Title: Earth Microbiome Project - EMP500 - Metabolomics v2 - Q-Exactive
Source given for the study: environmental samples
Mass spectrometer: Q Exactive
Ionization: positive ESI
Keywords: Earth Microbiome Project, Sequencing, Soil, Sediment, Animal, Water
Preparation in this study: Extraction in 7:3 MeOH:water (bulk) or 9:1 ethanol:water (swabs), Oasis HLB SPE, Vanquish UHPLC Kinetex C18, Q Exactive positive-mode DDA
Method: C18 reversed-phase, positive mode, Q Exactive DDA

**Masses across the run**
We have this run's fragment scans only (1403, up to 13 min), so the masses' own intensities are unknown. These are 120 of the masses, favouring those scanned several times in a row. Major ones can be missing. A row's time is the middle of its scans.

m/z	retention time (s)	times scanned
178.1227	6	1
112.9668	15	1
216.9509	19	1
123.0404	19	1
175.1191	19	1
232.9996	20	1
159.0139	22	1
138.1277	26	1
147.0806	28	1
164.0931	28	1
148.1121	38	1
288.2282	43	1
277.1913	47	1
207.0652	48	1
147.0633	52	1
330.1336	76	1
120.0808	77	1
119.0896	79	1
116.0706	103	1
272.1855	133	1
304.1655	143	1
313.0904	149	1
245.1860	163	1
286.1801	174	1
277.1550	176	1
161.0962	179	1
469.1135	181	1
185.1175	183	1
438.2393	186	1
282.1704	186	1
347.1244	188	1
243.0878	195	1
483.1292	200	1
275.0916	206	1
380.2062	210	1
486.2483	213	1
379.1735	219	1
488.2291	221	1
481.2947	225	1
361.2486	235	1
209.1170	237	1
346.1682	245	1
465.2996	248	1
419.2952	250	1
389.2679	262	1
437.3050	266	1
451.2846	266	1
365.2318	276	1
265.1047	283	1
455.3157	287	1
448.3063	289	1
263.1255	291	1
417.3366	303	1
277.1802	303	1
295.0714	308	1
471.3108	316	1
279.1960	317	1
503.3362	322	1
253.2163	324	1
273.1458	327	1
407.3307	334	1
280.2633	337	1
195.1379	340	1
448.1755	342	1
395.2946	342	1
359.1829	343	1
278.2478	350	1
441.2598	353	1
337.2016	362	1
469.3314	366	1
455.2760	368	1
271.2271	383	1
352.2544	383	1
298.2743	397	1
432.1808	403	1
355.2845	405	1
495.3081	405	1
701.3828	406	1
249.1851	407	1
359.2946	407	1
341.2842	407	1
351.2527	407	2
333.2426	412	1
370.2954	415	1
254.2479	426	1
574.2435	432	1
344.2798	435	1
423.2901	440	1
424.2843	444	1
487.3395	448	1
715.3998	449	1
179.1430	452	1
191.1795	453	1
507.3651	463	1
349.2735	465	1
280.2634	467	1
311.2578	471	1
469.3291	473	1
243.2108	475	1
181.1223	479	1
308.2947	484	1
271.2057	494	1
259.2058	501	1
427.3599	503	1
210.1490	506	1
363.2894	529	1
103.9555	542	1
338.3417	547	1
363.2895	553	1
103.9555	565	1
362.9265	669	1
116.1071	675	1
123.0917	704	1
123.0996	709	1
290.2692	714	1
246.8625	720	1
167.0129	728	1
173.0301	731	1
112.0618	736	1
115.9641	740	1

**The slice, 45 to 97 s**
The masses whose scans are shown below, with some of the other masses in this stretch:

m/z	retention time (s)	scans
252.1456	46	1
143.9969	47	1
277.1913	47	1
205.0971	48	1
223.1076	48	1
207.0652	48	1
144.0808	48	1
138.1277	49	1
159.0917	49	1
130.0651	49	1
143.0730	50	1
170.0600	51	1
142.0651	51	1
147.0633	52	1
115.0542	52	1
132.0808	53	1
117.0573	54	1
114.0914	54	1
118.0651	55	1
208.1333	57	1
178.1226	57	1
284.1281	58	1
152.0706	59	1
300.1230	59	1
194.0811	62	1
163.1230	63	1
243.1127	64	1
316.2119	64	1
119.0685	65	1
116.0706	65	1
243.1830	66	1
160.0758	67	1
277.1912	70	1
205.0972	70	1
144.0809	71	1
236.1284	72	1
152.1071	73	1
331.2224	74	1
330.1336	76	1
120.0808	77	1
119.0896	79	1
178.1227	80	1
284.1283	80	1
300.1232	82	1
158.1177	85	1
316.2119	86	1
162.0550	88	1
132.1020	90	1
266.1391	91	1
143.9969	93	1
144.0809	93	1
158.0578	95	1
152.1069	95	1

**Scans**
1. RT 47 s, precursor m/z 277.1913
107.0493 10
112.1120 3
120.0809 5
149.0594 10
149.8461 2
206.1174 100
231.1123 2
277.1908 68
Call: C16H25N2O2+; most likely C16H24N2O2 as [M+H]+. No structure assigned.
Candidates for C16H24N2O2 [M+H]+, with the chance of each:
  O=C(CCc1ccc(O)cc1)NCCCN1CCCC1 (in silico), p=21%
  something else, p=79%
Peak formulas, by exact mass:
  107.0493: C7H7O+
  120.0809: C8H10N+
  149.0594: C9H9O2+
  206.1174: C12H16NO2+
  277.1908: C16H25N2O2+ (precursor)

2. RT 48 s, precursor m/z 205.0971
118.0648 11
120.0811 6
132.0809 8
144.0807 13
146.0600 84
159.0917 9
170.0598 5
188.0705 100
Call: Tryptophan, C11H12N2O2, [M+H]+, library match (level 2). SMILES NC(Cc1c[nH]c2ccccc12)C(=O)O Alternative with the same formula: O=C(O)CNCc1c[nH]c2ccccc12. Compound class: Indoles and derivatives.
Peak formulas, by exact mass:
  118.0648: C8H8N+
  132.0809: C9H10N+
  144.0807: C10H10N+
  146.0600: C9H8NO+
  159.0917: C10H11N2+
  170.0598: C11H8NO+
  188.0705: C11H10NO2+

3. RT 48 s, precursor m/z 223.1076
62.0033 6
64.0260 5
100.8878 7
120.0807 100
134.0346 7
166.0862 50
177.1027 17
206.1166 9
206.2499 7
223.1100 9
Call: [M+H]+ of C11H14N2O3: Glycyl-phenylalanine, NCC(=O)NC(Cc1ccccc1)C(=O)O, or an isomer much like it. Class: Carboxylic acids and derivatives.
Peak formulas, by exact mass:
  62.0033: C4N+
  120.0807: C8H10N+
  166.0862: C9H12NO2+
  177.1027: C10H13N2O+
  223.1100: C11H15N2O3+ (precursor)

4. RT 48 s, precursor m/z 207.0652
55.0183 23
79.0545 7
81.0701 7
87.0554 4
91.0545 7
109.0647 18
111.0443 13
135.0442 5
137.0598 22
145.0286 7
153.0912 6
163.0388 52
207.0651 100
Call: The ion is C11H11O4+.
Peak formulas, by exact mass:
  55.0183: C3H3O+
  79.0545: C6H7+
  91.0545: C7H7+
  109.0647: C7H9O+
  111.0443: C6H7O2+
  135.0442: C8H7O2+
  137.0598: C8H9O2+
  145.0286: C9H5O2+
  163.0388: C9H7O3+
  207.0651: C11H11O4+ (precursor)

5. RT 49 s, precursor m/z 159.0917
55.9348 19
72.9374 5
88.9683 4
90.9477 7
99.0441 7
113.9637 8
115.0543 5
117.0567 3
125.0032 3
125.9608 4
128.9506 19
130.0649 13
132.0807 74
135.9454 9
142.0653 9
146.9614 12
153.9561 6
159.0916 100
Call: The ion is C10H11N2+.
Peak formulas, by exact mass:
  115.0543: C9H7+
  130.0649: C9H8N+
  132.0807: C9H10N+
  142.0653: C10H8N+
  159.0916: C10H11N2+ (precursor)

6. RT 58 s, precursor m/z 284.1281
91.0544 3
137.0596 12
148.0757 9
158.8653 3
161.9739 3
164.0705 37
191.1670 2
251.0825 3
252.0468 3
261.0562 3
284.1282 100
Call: C17H18NO3+; most likely C17H17NO3 as [M+H]+. No structure assigned.
Peak formulas, by exact mass:
  91.0544: C7H7+
  137.0596: C8H9O2+
  148.0757: C9H10NO+
  164.0705: C9H10NO2+
  284.1282: C17H18NO3+ (precursor)

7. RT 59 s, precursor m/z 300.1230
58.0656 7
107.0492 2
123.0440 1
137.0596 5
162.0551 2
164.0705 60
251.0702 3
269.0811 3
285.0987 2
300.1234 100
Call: The ion is C17H18NO4+.
Peak formulas, by exact mass:
  58.0656: C3H8N+
  137.0596: C8H9O2+
  164.0705: C9H10NO2+
  251.0702: C16H11O3+
  269.0811: C16H13O4+
  300.1234: C17H18NO4+ (precursor)

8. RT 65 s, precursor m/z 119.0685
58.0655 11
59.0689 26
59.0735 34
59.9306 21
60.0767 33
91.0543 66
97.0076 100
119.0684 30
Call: The ion is C8H8N+. What was isolated is the M+1 isotope of that ion.

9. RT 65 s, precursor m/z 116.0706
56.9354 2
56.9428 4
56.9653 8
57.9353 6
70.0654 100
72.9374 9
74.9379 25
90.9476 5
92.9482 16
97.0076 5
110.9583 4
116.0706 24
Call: [M+H]+ of C5H9NO2, probably Proline, O=C(O)C1CCCN1.
Candidates for C5H9NO2 [M+H]+, with the chance of each:
  Proline, O=C(O)C1CCCN1, p=80%
  something else, p=20%
Peak formulas, by exact mass:
  70.0654: C4H8N+ pyrrolinium (proline/pyrrolidine immonium)
  116.0706: C5H10NO2+ (precursor)

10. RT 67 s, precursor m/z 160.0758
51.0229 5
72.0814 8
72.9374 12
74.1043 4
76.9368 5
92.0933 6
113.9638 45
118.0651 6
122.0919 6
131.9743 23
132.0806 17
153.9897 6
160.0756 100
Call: The ion is C10H10NO+. A better scan would help confirm this.

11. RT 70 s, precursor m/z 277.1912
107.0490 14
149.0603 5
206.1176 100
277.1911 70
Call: C16H25N2O2+; most likely C16H24N2O2 as [M+H]+. No structure assigned.
Candidates for C16H24N2O2 [M+H]+, with the chance of each:
  O=C(CCc1ccc(O)cc1)NCCCN1CCCC1 (in silico), p=21%
  something else, p=79%
Peak formulas, by exact mass:
  107.0490: C7H7O+
  149.0603: C9H9O2+
  206.1176: C12H16NO2+
  277.1911: C16H25N2O2+ (precursor)

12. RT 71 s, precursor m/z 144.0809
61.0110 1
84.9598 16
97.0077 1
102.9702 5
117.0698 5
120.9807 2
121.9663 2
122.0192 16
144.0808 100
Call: The ion is C10H10N+. A better scan would help confirm this.

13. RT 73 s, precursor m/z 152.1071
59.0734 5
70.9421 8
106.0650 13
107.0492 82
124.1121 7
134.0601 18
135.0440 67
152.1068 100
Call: Ion formula probably C9H14NO+.
Peak formulas, by exact mass:
  106.0650: C7H8N+
  107.0492: C7H7O+
  124.1121: C8H14N+
  152.1068: C9H14NO+ (precursor)

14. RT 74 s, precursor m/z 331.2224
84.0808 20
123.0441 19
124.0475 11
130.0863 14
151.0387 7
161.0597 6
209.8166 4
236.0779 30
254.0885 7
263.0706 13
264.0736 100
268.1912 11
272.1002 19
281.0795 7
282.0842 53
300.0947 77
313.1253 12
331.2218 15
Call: Ion formula probably C16H31N2O5+. A better scan would help confirm this. Much of the strong signal is not assigned to this ion.

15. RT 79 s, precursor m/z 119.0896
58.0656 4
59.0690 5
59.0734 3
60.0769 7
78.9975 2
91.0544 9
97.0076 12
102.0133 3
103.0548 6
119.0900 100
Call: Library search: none. No confident formula. Mass differences fit C2H4O2 to 59.0690.

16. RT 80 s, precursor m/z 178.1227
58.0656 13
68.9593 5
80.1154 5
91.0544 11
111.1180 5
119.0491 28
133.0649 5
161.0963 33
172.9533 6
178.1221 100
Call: C11H16NO+; most likely C11H15NO as [M+H]+. No structure assigned.
Peak formulas, by exact mass:
  58.0656: C3H8N+
  91.0544: C7H7+
  119.0491: C8H7O+
  133.0649: C9H9O+
  161.0963: C11H13O+
  178.1221: C11H16NO+ (precursor)

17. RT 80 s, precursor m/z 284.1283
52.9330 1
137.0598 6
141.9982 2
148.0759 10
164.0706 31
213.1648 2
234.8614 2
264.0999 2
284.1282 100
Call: C17H18NO3+; most likely C17H17NO3 as [M+H]+. No structure assigned.
Peak formulas, by exact mass:
  137.0598: C8H9O2+
  148.0759: C9H10NO+
  164.0706: C9H10NO2+
  284.1282: C17H18NO3+ (precursor)

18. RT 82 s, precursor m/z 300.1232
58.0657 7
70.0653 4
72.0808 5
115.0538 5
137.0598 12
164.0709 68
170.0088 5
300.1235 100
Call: C17H18NO4+; most likely C17H17NO4 as [M+H]+. No structure assigned.
Candidates for C17H17NO4 [M+H]+, with the chance of each:
  2,3,9,10-Tetrahydroxyberbine, Oc1cc2c(cc1O)C1Cc3ccc(O)c(O)c3CN1CC2, p=21%
  Oc1cc2c(cc1O)CN1CCc3cc(O)c(O)cc3C1C2, p=15%
  something else, p=64%
Peak formulas, by exact mass:
  58.0657: C3H8N+
  70.0653: C4H8N+
  72.0808: C4H10N+
  115.0538: C9H7+
  137.0598: C8H9O2+
  164.0709: C9H10NO2+
  300.1235: C17H18NO4+ (precursor)

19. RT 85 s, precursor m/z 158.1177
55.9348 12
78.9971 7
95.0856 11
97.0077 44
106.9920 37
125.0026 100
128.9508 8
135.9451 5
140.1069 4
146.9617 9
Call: The ion is C8H16NO2+. A better scan would help confirm this. Much of the strong signal is not assigned to this ion.

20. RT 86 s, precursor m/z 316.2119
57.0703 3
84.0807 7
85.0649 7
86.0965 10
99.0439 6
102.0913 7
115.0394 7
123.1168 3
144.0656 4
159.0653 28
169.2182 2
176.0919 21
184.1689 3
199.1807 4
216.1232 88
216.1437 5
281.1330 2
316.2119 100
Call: [M+H]+ of C16H29NO5; best candidate, uncertain: COC(=O)CCC(=O)OCCN1C(C)(C)CC(O)CC1(C)C.
Candidates for C16H29NO5 [M+H]+, with the chance of each:
  COC(=O)CCC(=O)OCCN1C(C)(C)CC(O)CC1(C)C, p=65%
  C=C(CC(=O)OC)OOCCN1C(C)(C)CC(O)CC1(C)C, p=6%
  COC(=O)CCC(=O)OCCN1C(C)(C)CCC(O)C1(C)C, p=3%
  something else, p=26%
Peak formulas, by exact mass:
  84.0807: C5H10N+
  85.0649: C5H9O+
  86.0965: C5H12N+
  99.0439: C5H7O2+
  102.0913: C5H12NO+
  115.0394: C5H7O3+
  144.0656: C6H10NO3+
  159.0653: C7H11O4+
  176.0919: C7H14NO4+
  216.1232: C10H18NO4+
  316.2119: C16H30NO5+ (precursor)

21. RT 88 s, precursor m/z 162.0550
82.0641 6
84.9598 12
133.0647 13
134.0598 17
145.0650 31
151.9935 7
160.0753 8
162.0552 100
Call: C9H8NO2+; most likely C9H7NO2 as [M+H]+. No structure assigned.

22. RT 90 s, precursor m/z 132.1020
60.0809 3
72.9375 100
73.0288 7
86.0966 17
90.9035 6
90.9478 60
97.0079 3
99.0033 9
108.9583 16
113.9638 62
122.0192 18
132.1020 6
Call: The ion is C6H14NO2+. Much of the strong signal is not assigned to this ion.

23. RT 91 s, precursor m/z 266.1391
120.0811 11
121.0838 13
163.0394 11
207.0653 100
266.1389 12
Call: [M]+ of C14H20NO4; a weak lead is Caffeoylcholine, C[N+](C)(C)CCOC(=O)C=Cc1ccc(O)c(O)c1 or something close to it.
Candidates for C14H20NO4 [M]+, with the chance of each:
  Caffeoylcholine, C[N+](C)(C)CCOC(=O)C=Cc1ccc(O)c(O)c1, p=39%
  something else, p=61%
Peak formulas, by exact mass:
  120.0811: C8H10N+
  163.0394: C9H7O3+
  207.0653: C11H11O4+
  266.1389: C14H20NO4+ (precursor)

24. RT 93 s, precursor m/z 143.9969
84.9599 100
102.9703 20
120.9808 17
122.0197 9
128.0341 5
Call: Likely inorganic or metal-containing ion.

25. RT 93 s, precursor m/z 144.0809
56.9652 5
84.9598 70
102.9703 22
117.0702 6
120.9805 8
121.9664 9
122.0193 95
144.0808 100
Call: The ion is C10H10N+. A better scan would help confirm this. Much of the strong signal is not assigned to this ion.

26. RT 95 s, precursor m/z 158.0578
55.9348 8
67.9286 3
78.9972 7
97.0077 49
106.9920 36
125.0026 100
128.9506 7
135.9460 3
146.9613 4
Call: The ion is C8H9NNaO+. This ion alone may not settle the call. Much of the strong signal is not assigned to this ion.

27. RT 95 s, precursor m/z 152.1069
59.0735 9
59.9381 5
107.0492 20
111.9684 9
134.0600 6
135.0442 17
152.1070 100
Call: Ion formula probably C9H14NO+.

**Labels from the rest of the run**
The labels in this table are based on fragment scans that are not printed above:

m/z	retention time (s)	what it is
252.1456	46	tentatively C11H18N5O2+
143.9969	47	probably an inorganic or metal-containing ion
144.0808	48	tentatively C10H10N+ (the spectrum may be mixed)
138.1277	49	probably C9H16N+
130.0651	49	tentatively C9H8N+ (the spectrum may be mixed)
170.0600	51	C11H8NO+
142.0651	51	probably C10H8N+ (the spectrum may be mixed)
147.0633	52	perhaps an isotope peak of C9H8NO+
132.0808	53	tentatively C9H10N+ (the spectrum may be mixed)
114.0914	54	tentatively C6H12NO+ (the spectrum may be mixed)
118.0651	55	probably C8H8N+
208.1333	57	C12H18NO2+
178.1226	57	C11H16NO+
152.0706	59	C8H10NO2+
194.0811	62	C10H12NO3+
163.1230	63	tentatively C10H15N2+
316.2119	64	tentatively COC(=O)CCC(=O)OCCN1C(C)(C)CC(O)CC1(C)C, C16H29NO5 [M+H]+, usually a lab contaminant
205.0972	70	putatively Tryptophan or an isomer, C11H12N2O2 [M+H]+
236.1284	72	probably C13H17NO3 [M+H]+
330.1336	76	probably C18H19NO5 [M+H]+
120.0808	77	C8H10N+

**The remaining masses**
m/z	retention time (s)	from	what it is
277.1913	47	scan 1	probably C16H24N2O2 [M+H]+
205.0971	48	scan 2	putatively Tryptophan or an isomer, C11H12N2O2 [M+H]+
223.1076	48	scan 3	Glycyl-phenylalanine or an isomer, C11H14N2O3 [M+H]+
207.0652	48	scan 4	C11H11O4+
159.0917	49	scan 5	C10H11N2+
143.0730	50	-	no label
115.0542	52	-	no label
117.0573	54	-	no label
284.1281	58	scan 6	probably C17H17NO3 [M+H]+
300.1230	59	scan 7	C17H18NO4+
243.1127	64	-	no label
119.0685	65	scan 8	perhaps an isotope peak of C8H8N+
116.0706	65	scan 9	likely Proline, C5H9NO2 [M+H]+
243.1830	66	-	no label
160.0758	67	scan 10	probably C10H10NO+
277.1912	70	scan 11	probably C16H24N2O2 [M+H]+
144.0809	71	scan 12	probably C10H10N+
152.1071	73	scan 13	tentatively C9H14NO+
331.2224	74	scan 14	tentatively C16H31N2O5+ (the spectrum may be mixed)
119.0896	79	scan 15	no label
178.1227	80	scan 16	probably C11H15NO [M+H]+
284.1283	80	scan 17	probably C17H17NO3 [M+H]+
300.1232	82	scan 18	probably C17H17NO4 [M+H]+
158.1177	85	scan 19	probably C8H16NO2+ (the spectrum may be mixed)
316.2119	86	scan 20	tentatively COC(=O)CCC(=O)OCCN1C(C)(C)CC(O)CC1(C)C, C16H29NO5 [M+H]+, usually a lab contaminant
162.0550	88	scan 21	probably C9H7NO2 [M+H]+
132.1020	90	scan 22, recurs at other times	probably C6H14NO2+ (the spectrum may be mixed) (perhaps background, or a peak's tail)
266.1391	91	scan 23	tentatively Caffeoylcholine or an isomer, C14H20NO4 [M]+
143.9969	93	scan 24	probably an inorganic or metal-containing ion
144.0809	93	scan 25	probably C10H10N+ (the spectrum may be mixed)
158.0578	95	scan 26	probably C8H9NNaO+ (the spectrum may be mixed)
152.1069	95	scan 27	tentatively C9H14NO+